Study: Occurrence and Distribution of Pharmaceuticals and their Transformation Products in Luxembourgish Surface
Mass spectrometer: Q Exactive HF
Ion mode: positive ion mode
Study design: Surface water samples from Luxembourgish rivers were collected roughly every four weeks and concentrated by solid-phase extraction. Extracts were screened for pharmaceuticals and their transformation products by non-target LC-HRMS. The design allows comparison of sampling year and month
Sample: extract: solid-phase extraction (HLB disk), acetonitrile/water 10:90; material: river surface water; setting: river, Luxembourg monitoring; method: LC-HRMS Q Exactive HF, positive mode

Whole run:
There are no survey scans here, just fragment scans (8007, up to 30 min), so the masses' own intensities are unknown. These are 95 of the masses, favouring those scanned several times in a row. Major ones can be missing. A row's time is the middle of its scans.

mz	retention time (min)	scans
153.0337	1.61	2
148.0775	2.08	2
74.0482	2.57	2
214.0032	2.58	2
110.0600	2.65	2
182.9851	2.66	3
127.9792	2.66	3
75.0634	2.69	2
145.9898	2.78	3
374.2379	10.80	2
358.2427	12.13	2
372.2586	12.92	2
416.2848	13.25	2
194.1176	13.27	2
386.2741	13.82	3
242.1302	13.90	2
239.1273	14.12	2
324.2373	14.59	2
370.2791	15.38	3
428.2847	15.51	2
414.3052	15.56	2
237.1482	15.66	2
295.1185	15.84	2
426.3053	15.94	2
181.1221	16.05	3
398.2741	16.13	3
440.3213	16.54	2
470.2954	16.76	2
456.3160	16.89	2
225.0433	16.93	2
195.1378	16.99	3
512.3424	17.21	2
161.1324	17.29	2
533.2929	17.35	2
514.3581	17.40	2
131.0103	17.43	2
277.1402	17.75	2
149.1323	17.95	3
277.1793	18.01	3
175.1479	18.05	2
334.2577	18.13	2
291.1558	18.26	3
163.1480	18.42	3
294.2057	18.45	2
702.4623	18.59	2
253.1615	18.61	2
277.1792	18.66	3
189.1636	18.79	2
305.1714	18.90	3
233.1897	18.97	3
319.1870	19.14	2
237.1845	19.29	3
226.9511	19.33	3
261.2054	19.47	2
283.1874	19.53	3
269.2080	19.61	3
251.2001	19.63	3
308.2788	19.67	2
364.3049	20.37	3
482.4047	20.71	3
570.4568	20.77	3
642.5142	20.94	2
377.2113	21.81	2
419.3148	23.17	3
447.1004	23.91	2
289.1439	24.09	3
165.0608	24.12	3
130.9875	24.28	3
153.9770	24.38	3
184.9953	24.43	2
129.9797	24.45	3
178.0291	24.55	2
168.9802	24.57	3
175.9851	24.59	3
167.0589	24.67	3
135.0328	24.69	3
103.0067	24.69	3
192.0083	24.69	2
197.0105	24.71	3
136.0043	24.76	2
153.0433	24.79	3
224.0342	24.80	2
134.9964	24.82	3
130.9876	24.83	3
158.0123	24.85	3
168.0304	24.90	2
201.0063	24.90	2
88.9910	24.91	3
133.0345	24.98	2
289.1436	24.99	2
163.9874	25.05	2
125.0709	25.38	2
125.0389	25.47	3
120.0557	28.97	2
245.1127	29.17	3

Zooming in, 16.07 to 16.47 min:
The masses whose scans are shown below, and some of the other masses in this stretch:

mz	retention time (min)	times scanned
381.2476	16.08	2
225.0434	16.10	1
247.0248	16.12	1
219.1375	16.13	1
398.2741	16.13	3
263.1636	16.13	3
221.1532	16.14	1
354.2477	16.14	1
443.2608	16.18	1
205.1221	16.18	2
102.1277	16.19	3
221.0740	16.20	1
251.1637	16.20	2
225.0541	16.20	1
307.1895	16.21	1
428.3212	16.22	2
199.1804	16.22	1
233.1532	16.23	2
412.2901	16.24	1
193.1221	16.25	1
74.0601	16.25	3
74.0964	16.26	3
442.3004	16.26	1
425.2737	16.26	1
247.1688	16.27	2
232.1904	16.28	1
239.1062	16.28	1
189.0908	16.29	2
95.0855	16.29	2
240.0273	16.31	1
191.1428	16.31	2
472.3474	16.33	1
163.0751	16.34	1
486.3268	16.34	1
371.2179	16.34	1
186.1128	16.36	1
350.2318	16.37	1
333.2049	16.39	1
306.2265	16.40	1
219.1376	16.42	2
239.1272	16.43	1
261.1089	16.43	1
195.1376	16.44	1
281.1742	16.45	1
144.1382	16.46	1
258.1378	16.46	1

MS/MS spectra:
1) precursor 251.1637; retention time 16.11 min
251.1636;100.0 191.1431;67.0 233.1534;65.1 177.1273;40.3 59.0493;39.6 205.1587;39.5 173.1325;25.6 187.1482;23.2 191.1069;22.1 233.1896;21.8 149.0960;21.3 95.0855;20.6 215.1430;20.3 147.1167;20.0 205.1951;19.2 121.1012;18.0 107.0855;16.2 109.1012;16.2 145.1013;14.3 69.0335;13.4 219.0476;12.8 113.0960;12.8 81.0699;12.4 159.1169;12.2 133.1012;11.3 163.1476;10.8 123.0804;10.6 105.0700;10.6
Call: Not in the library, but it fragments like a known compound (CC(C(=O)O)=C1CCC2(C)CCC(=O)C(C)C2C1=O) offset by -13.9793 = +H2 -O. (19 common, 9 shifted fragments) Formula C15H22O3, [M+H]+. The scaffold is a hypothesis.
Peak formulas, by exact mass:
  81.0699 C6H9+
  95.0855 C7H11+
  105.0700 C8H9+
  107.0855 C8H11+
  109.1012 C8H13+
  121.1012 C9H13+
  123.0804 C8H11O+
  133.1012 C10H13+
  145.1013 C11H13+
  147.1167 C11H15+
  149.0960 C10H13O+
  159.1169 C12H15+ loss of C3H8O3
  163.1476 C12H19+ loss of C3H4O3
  173.1325 C13H17+ loss of C2H6O3
  177.1273 C12H17O+ loss of C3H6O2
  187.1482 C14H19+ loss of CH2O2 + H2O
  191.1069 C12H15O2+ loss of C3H8O
  191.1431 C13H19O+ loss of C2H4O2
  205.1587 C14H21O+ loss of CH2O2
  215.1430 C15H19O+ loss of 2 H2O
  233.1534 C15H21O2+ loss of H2O
  251.1636 C15H23O3+ precursor

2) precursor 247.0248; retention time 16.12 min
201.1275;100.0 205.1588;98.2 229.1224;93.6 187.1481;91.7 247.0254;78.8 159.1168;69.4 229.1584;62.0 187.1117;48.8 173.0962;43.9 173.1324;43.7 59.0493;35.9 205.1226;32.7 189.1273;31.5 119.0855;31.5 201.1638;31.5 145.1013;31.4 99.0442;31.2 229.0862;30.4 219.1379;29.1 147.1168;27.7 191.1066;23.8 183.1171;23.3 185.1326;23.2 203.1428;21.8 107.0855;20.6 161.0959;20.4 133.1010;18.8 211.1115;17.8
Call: Unknown.

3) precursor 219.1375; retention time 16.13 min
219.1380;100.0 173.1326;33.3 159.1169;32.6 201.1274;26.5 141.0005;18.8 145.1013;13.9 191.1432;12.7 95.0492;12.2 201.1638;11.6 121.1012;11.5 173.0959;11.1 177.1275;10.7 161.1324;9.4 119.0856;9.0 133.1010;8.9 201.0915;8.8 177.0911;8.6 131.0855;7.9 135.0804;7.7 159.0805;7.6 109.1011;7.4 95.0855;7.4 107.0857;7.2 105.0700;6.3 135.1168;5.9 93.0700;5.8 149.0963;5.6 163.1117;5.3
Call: Ion formula C14H19O2+; adduct and structure open. Estimated probability 1.00.
Peak formulas, by exact mass:
  93.0700 C7H9+
  95.0492 C6H7O+
  95.0855 C7H11+
  105.0700 C8H9+
  107.0857 C8H11+
  109.1011 C8H13+
  119.0856 C9H11+
  121.1012 C9H13+ loss of C5H6O2
  131.0855 C10H11+ loss of C4H8O2
  133.1010 C10H13+ loss of C4H6O2
  135.0804 C9H11O+ loss of C5H8O
  135.1168 C10H15+ loss of C4H4O2
  145.1013 C11H13+ loss of C3H6O2
  149.0963 C10H13O+ loss of C4H6O
  159.0805 C11H11O+ loss of C3H8O
  159.1169 C12H15+ loss of C2H4O2
  161.1324 C12H17+ loss of C2H2O2
  163.1117 C11H15O+ loss of C3H4O
  173.0959 C12H13O+ loss of C2H6O
  173.1326 C13H17+ loss of CH2O2
  177.0911 C11H13O2+ loss of C3H6
  177.1275 C12H17O+ loss of C2H2O
  191.1432 C13H19O+ loss of CO
  201.1274 C14H17O+ loss of H2O
  219.1380 C14H19O2+ precursor

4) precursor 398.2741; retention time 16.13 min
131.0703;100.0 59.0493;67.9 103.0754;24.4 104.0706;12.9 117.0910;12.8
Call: Likely formula C18H36O8 ([M+NH4]+, ion C18H40NO8+). Estimated probability 0.99. Class: Organooxygen compounds.
Peak formulas, by exact mass:
  59.0493 C3H7O+
  103.0754 C5H11O2+
  117.0910 C6H13O2+
  131.0703 C6H11O3+
Chance of each structure for C18H36O8 [M+NH4]+:
  CC(O)COC(C)COC(C)COC(C)COC(C)COC(C)C(=O)O (in silico) (20%)
  CC(O)COC(C)COC(C)COC(C)C(=O)OC(C)COC(C)CO (3%)
  none of these (77%)

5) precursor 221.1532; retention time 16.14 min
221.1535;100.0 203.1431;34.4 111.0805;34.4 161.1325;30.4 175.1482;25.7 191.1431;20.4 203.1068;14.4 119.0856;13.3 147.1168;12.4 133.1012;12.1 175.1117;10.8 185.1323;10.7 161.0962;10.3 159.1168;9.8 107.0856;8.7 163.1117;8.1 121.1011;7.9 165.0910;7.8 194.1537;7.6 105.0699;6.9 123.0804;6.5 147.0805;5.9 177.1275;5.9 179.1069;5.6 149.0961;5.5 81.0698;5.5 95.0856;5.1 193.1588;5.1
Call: Ion formula C14H21O2+; adduct and structure open. Estimated probability 1.00.
Peak formulas, by exact mass:
  81.0698 C6H9+
  95.0856 C7H11+
  105.0699 C8H9+
  107.0856 C8H11+
  111.0805 C7H11O+
  119.0856 C9H11+
  121.1011 C9H13+
  123.0804 C8H11O+ loss of C6H10O
  133.1012 C10H13+ loss of C4H8O2
  147.0805 C10H11O+ loss of C4H10O
  147.1168 C11H15+ loss of C3H6O2
  149.0961 C10H13O+ loss of C4H8O
  159.1168 C12H15+ loss of C2H6O2
  161.0962 C11H13O+ loss of C3H8O
  161.1325 C12H17+ loss of C2H4O2
  163.1117 C11H15O+ loss of C3H6O
  165.0910 C10H13O2+ loss of C4H8
  175.1117 C12H15O+ loss of C2H6O
  175.1482 C13H19+ loss of CH2O2
  177.1275 C12H17O+ loss of C2H4O
  179.1069 C11H15O2+ loss of C3H6
  185.1323 C14H17+ loss of 2 H2O
  191.1431 C13H19O+ loss of CH2O
  193.1588 C13H21O+ loss of CO
  203.1431 C14H19O+ loss of H2O
  221.1535 C14H21O2+ precursor

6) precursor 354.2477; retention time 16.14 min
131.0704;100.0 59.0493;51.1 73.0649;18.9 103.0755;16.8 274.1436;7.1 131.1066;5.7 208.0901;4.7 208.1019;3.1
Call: Tentative composition C16H36NO7+. The call may need more than this one scan. Estimated probability 0.59.
Peak formulas, by exact mass:
  59.0493 C3H7O+
  73.0649 C4H9O+
  103.0755 C5H11O2+
  131.0704 C6H11O3+
  131.1066 C7H15O2+

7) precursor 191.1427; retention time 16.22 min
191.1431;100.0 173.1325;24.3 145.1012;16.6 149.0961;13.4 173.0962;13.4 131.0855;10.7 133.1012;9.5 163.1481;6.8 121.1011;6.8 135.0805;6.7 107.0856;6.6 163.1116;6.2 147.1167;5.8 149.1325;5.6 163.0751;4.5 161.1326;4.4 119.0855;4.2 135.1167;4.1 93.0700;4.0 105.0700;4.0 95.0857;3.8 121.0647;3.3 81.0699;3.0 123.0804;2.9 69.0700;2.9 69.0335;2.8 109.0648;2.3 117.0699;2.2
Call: Ion formula C13H19O+; adduct and structure open. Estimated probability 1.00.
Peak formulas, by exact mass:
  69.0335 C4H5O+
  69.0700 C5H9+
  81.0699 C6H9+
  93.0700 C7H9+ loss of C6H10O
  95.0857 C7H11+ loss of C6H8O
  105.0700 C8H9+ loss of C5H10O
  107.0856 C8H11+ loss of C5H8O
  109.0648 C7H9O+ loss of C6H10
  117.0699 C9H9+ loss of C4H10O
  119.0855 C9H11+ loss of C4H8O
  121.0647 C8H9O+ loss of C5H10
  121.1011 C9H13+ loss of C4H6O
  123.0804 C8H11O+ loss of C5H8
  131.0855 C10H11+ loss of C3H8O
  133.1012 C10H13+ loss of C3H6O
  135.0805 C9H11O+ loss of C4H8
  135.1167 C10H15+ loss of C3H4O
  145.1012 C11H13+ loss of C2H6O
  147.1167 C11H15+ loss of C2H4O
  149.0961 C10H13O+ loss of C3H6
  149.1325 C11H17+ loss of C2H2O
  161.1326 C12H17+ loss of CH2O
  163.1116 C11H15O+ loss of C2H4
  163.1481 C12H19+ loss of CO
  173.1325 C13H17+ loss of H2O
  191.1431 C13H19O+ precursor

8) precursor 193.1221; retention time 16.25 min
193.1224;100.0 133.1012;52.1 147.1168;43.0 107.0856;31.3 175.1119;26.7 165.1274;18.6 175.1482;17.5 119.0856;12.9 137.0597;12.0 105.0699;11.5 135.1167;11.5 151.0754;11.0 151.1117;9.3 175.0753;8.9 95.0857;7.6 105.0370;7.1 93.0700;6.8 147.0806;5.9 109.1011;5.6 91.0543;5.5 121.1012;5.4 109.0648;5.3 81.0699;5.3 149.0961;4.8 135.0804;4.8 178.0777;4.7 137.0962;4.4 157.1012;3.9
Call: Ion formula C12H17O2+; adduct and structure open. Estimated probability 0.99.
Peak formulas, by exact mass:
  81.0699 C6H9+
  91.0543 C7H7+
  93.0700 C7H9+
  95.0857 C7H11+ loss of C5H6O2
  105.0699 C8H9+ loss of C4H8O2
  107.0856 C8H11+ loss of C4H6O2
  109.0648 C7H9O+ loss of C5H8O
  109.1011 C8H13+ loss of C4H4O2
  119.0856 C9H11+ loss of C3H6O2
  121.1012 C9H13+ loss of C3H4O2
  133.1012 C10H13+ loss of C2H4O2
  135.0804 C9H11O+ loss of C3H6O
  135.1167 C10H15+ loss of C2H2O2
  137.0597 C8H9O2+ loss of C4H8
  137.0962 C9H13O+ loss of C3H4O
  147.0806 C10H11O+ loss of C2H6O
  147.1168 C11H15+ loss of CH2O2
  149.0961 C10H13O+ loss of C2H4O
  151.0754 C9H11O2+ loss of C3H6
  151.1117 C10H15O+ loss of C2H2O
  157.1012 C12H13+ loss of 2 H2O
  165.1274 C11H17O+ loss of CO
  175.1119 C12H15O+ loss of H2O
  193.1224 C12H17O2+ precursor

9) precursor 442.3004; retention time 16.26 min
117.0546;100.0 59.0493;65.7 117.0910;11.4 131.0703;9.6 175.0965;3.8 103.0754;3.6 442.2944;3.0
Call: Likely formula C20H40O9 ([M+NH4]+, ion C20H44NO9+). Estimated probability 0.96.
Peak formulas, by exact mass:
  59.0493 C3H7O+
  117.0546 C5H9O3+
  117.0910 C6H13O2+
  131.0703 C6H11O3+

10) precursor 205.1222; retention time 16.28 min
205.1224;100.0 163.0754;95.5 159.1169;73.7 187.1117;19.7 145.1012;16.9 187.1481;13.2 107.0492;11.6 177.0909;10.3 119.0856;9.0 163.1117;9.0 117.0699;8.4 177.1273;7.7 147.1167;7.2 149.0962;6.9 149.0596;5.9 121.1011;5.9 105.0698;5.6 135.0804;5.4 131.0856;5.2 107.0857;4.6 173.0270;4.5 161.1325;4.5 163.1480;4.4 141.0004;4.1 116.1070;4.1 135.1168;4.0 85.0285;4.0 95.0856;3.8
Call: Ion formula C13H17O2+; adduct and structure open. Estimated probability 1.00.
Peak formulas, by exact mass:
  85.0285 C4H5O2+
  95.0856 C7H11+
  105.0698 C8H9+
  107.0492 C7H7O+ loss of C6H10O
  107.0857 C8H11+ loss of C5H6O2
  117.0699 C9H9+ loss of C4H8O2
  119.0856 C9H11+ loss of C4H6O2
  121.1011 C9H13+ loss of C4H4O2
  131.0856 C10H11+ loss of C3H6O2
  135.0804 C9H11O+ loss of C4H6O
  135.1168 C10H15+ loss of C3H2O2
  145.1012 C11H13+ loss of C2H4O2
  147.1167 C11H15+ loss of C2H2O2
  149.0596 C9H9O2+ loss of C4H8
  149.0962 C10H13O+ loss of C3H4O
  159.1169 C12H15+ loss of CH2O2
  161.1325 C12H17+ loss of CO2
  163.0754 C10H11O2+ loss of C3H6
  163.1117 C11H15O+ loss of C2H2O
  177.0909 C11H13O2+ loss of C2H4
  177.1273 C12H17O+ loss of CO
  187.1117 C13H15O+ loss of H2O
  205.1224 C13H17O2+ precursor

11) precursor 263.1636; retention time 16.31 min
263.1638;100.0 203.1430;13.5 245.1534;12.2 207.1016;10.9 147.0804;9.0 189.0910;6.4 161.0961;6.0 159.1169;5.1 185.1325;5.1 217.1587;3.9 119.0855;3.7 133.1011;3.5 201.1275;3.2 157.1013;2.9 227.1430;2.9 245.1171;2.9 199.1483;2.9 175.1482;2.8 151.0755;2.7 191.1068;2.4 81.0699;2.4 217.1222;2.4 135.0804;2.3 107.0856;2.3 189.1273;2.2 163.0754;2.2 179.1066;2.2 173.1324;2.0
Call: Ion formula C16H23O3+; adduct and structure open. Estimated probability 1.00.
Peak formulas, by exact mass:
  81.0699 C6H9+
  107.0856 C8H11+
  119.0855 C9H11+
  133.1011 C10H13+
  135.0804 C9H11O+
  147.0804 C10H11O+
  151.0755 C9H11O2+
  157.1013 C12H13+
  159.1169 C12H15+
  161.0961 C11H13O+
  163.0754 C10H11O2+
  173.1324 C13H17+ loss of C3H6O3
  175.1482 C13H19+ loss of C3H4O3
  179.1066 C11H15O2+ loss of C5H8O
  185.1325 C14H17+ loss of C2H6O3
  189.0910 C12H13O2+ loss of C4H10O
  189.1273 C13H17O+ loss of C3H6O2
  191.1068 C12H15O2+ loss of C4H8O
  199.1483 C15H19+ loss of CH2O2 + H2O
  201.1275 C14H17O+ loss of C2H6O2
  203.1430 C14H19O+ loss of C2H4O2
  207.1016 C12H15O3+ loss of C4H8
  217.1222 C14H17O2+ loss of C2H6O
  217.1587 C15H21O+ loss of CH2O2
  227.1430 C16H19O+ loss of 2 H2O
  245.1534 C16H21O2+ loss of H2O
  263.1638 C16H23O3+ precursor

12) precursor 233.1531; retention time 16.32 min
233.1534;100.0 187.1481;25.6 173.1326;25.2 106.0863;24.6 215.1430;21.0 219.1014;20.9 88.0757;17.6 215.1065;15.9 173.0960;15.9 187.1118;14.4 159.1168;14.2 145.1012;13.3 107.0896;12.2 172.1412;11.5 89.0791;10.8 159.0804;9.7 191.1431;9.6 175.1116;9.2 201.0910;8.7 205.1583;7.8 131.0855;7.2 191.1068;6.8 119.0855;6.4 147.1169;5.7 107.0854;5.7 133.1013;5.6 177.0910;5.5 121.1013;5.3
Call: Ion formula C15H21O2+; adduct and structure open. Estimated probability 1.00.
Peak formulas, by exact mass:
  107.0854 C8H11+
  119.0855 C9H11+
  121.1013 C9H13+
  131.0855 C10H11+
  133.1013 C10H13+
  145.1012 C11H13+ loss of C4H8O2
  147.1169 C11H15+ loss of C4H6O2
  159.0804 C11H11O+ loss of C4H10O
  159.1168 C12H15+ loss of C3H6O2
  173.0960 C12H13O+ loss of C3H8O
  173.1326 C13H17+ loss of C2H4O2
  175.1116 C12H15O+ loss of C3H6O
  177.0910 C11H13O2+ loss of C4H8
  187.1118 C13H15O+ loss of C2H6O
  187.1481 C14H19+ loss of CH2O2
  191.1068 C12H15O2+ loss of C3H6
  191.1431 C13H19O+ loss of C2H2O
  205.1583 C14H21O+ loss of CO
  215.1430 C15H19O+ loss of H2O
  233.1534 C15H21O2+ precursor

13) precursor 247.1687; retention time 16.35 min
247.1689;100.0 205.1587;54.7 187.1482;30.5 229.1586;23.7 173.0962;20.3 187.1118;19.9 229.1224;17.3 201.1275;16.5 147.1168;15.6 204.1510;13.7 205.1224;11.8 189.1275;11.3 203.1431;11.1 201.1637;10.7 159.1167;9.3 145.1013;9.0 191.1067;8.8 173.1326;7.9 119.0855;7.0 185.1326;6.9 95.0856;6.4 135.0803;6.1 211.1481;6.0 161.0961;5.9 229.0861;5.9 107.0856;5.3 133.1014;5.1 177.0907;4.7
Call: Ion formula C16H23O2+; adduct and structure open. Estimated probability 0.99.
Peak formulas, by exact mass:
  95.0856 C7H11+
  107.0856 C8H11+
  119.0855 C9H11+
  133.1014 C10H13+
  135.0803 C9H11O+
  145.1013 C11H13+
  147.1168 C11H15+
  159.1167 C12H15+ loss of C4H8O2
  161.0961 C11H13O+ loss of C5H10O
  173.0962 C12H13O+ loss of C4H10O
  173.1326 C13H17+ loss of C3H6O2
  177.0907 C11H13O2+ loss of C5H10
  185.1326 C14H17+ loss of C2H6O2
  187.1118 C13H15O+ loss of C3H8O
  187.1482 C14H19+ loss of C2H4O2
  189.1275 C13H17O+ loss of C3H6O
  191.1067 C12H15O2+ loss of C4H8
  201.1275 C14H17O+ loss of C2H6O
  201.1637 C15H21+ loss of CH2O2
  203.1431 C14H19O+ loss of C2H4O
  204.1510 C14H20O+•
  205.1224 C13H17O2+ loss of C3H6
  205.1587 C14H21O+ loss of C2H2O
  211.1481 C16H19+ loss of 2 H2O
  229.1586 C16H21O+ loss of H2O
  247.1689 C16H23O2+ precursor

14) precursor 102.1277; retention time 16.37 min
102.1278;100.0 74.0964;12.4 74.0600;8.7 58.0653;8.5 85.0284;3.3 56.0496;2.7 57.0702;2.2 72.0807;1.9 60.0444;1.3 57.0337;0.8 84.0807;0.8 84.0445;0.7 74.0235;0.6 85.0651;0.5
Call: [M+H]+ of C6H15N; best candidate, uncertain: Triethylamine, CCN(CC)CC. Estimated probability 0.56.
Peak formulas, by exact mass:
  57.0702 C4H9+ loss of C2H7N
  58.0653 C3H8N+ loss of C3H8
  72.0807 C4H10N+ loss of C2H6
  74.0964 C4H12N+ loss of C2H4
  102.1278 C6H16N+ precursor
Chance of each structure for C6H15N [M+H]+:
  Triethylamine, CCN(CC)CC (56%)
  none of these (44%)

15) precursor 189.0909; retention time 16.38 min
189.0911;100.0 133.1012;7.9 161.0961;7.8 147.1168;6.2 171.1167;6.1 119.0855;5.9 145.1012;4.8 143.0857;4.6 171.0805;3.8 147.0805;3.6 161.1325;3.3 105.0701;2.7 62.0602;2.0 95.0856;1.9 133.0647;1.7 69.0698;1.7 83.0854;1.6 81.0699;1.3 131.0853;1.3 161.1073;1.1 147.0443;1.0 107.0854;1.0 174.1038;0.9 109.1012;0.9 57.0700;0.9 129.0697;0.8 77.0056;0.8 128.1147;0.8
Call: Ion formula C12H13O2+; adduct and structure open. Estimated probability 0.99.
Peak formulas, by exact mass:
  57.0700 C4H9+
  69.0698 C5H9+
  81.0699 C6H9+
  105.0701 C8H9+ loss of C4H4O2
  107.0854 C8H11+ loss of C4H2O2
  119.0855 C9H11+ loss of C3H2O2
  129.0697 C10H9+ loss of C2H4O2
  131.0853 C10H11+ loss of C2H2O2
  133.0647 C9H9O+ loss of C3H4O
  133.1012 C10H13+ loss of C2O2
  143.0857 C11H11+ loss of CH2O2
  145.1012 C11H13+ loss of CO2
  147.0443 C9H7O2+ loss of C3H6
  147.0805 C10H11O+ loss of C2H2O
  161.0961 C11H13O+ loss of CO
  171.0805 C12H11O+ loss of H2O
  189.0911 C12H13O2+ precursor

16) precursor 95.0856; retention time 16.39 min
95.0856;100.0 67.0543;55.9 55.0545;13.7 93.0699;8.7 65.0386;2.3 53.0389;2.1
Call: Ion formula C7H11+; adduct and structure open. Estimated probability 1.00.
Peak formulas, by exact mass:
  55.0545 C4H7+ loss of C3H4
  65.0386 C5H5+ loss of C2H6
  67.0543 C5H7+ loss of C2H4
  95.0856 C7H11+ precursor
Chance of each structure for C7H12O [M+H-H2O]+:
  2E,4Z-Heptadien-1-ol, CCC=CC=CCO (11%)
  none of these (89%)

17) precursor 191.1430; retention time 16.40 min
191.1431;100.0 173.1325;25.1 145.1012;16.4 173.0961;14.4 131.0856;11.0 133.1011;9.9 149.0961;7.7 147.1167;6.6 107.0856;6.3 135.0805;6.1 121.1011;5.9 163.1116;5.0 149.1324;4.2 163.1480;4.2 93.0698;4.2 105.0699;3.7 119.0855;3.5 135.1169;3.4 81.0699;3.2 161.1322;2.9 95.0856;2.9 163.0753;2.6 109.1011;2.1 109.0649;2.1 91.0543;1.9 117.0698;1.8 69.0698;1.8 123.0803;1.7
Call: Ion formula C13H19O+; adduct and structure open. Estimated probability 1.00.
Peak formulas, by exact mass:
  69.0698 C5H9+
  81.0699 C6H9+
  91.0543 C7H7+
  93.0698 C7H9+ loss of C6H10O
  95.0856 C7H11+ loss of C6H8O
  105.0699 C8H9+ loss of C5H10O
  107.0856 C8H11+ loss of C5H8O
  109.0649 C7H9O+ loss of C6H10
  109.1011 C8H13+ loss of C5H6O
  117.0698 C9H9+ loss of C4H10O
  119.0855 C9H11+ loss of C4H8O
  121.1011 C9H13+ loss of C4H6O
  123.0803 C8H11O+ loss of C5H8
  131.0856 C10H11+ loss of C3H8O
  133.1011 C10H13+ loss of C3H6O
  135.0805 C9H11O+ loss of C4H8
  135.1169 C10H15+ loss of C3H4O
  145.1012 C11H13+ loss of C2H6O
  147.1167 C11H15+ loss of C2H4O
  149.0961 C10H13O+ loss of C3H6
  149.1324 C11H17+ loss of C2H2O
  161.1322 C12H17+ loss of CH2O
  163.1116 C11H15O+ loss of C2H4
  163.1480 C12H19+ loss of CO
  173.1325 C13H17+ loss of H2O
  191.1431 C13H19O+ precursor

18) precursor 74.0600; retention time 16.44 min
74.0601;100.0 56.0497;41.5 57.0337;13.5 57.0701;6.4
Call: Tentative composition C3H8NO+. Estimated probability 0.89.
Peak formulas, by exact mass:
  56.0497 C3H6N+ loss of H2O
  57.0337 C3H5O+ loss of NH3
  74.0601 C3H8NO+ precursor
Chance of each structure for C3H7NO [M+H]+:
  2-aminoprop-2-en-1-ol, C=C(N)CO (15%)
  N-Methylacetamide, CNC(C)=O (11%)
  Propanamide, CCC(N)=O (9%)
  3-aminoprop-2-en-1-ol, NC=CCO (8%)
  Aminoacetone, CC(=O)CN (7%)
  none of these (50%)

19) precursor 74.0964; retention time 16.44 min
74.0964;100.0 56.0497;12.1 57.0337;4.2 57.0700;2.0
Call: Tentative composition C4H12N+. Possibly formed in the source.

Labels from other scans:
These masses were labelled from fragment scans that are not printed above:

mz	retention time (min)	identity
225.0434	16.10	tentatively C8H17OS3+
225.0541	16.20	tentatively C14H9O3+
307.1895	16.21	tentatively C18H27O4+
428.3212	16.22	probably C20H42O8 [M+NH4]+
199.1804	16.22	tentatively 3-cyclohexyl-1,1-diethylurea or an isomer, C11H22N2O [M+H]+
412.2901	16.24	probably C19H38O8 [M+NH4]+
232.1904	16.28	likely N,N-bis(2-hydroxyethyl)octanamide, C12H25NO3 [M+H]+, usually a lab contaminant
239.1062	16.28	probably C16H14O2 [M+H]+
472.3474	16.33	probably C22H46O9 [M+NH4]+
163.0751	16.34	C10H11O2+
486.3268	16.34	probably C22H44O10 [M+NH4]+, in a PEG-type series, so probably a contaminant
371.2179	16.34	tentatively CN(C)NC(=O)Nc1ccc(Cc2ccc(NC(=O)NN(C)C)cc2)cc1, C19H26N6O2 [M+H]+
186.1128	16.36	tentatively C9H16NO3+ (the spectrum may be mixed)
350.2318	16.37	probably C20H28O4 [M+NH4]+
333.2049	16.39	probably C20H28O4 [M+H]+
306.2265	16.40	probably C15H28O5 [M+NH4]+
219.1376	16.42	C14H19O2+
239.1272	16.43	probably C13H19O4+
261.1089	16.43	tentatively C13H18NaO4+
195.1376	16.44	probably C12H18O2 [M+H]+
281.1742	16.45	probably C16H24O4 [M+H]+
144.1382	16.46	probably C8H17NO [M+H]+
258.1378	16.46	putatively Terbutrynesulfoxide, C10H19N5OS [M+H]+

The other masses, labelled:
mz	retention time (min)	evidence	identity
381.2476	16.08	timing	probably [M+H]+ of the molecule that gives 398.2741 (C18H36O8), in a PEG-type series, so probably a contaminant
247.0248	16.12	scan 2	unknown
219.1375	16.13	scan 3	C14H19O2+
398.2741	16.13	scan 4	probably C18H36O8 [M+NH4]+, in a PEG-type series, so probably a contaminant
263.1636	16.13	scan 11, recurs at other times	C16H23O3+ (perhaps background, or a peak's tail)
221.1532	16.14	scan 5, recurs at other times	C14H21O2+ (perhaps background, or a peak's tail)
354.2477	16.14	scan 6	tentatively C16H36NO7+, in a PEG-type series, so probably a contaminant
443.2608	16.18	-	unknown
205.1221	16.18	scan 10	C13H17O2+
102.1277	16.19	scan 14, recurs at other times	tentatively Triethylamine, C6H15N [M+H]+, usually a lab contaminant (perhaps background, or a peak's tail)
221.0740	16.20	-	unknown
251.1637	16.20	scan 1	probably C15H22O3 [M+H]+
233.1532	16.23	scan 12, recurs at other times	C15H21O2+ (perhaps background, or a peak's tail)
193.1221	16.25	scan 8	C12H17O2+
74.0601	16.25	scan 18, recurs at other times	tentatively C3H8NO+ (perhaps background, or a peak's tail)
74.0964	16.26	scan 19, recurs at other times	tentatively C4H12N+ (perhaps background, or a peak's tail)
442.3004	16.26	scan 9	probably C20H40O9 [M+NH4]+, in a PEG-type series, so probably a contaminant
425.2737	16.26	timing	probably [M+H]+ of the molecule that gives 442.3004 (C20H40O9), in a PEG-type series, so probably a contaminant
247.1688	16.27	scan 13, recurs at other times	C16H23O2+ (perhaps background, or a peak's tail)
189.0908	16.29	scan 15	C12H13O2+
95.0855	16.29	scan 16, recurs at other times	C7H11+ (perhaps background, or a peak's tail)
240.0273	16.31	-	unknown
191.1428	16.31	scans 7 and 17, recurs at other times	C13H19O+ (perhaps background, or a peak's tail)

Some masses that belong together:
- At 16.13 min, 2 masses probably come from one molecule, C18H36O8, in a PEG-type series, so probably a contaminant: 398.2741 [M+NH4]+ and 381.2476 [M+H]+.
- At 16.26 min, 2 masses probably come from one molecule, C20H40O9, in a PEG-type series, so probably a contaminant: 442.3004 [M+NH4]+ and 425.2737 [M+H]+.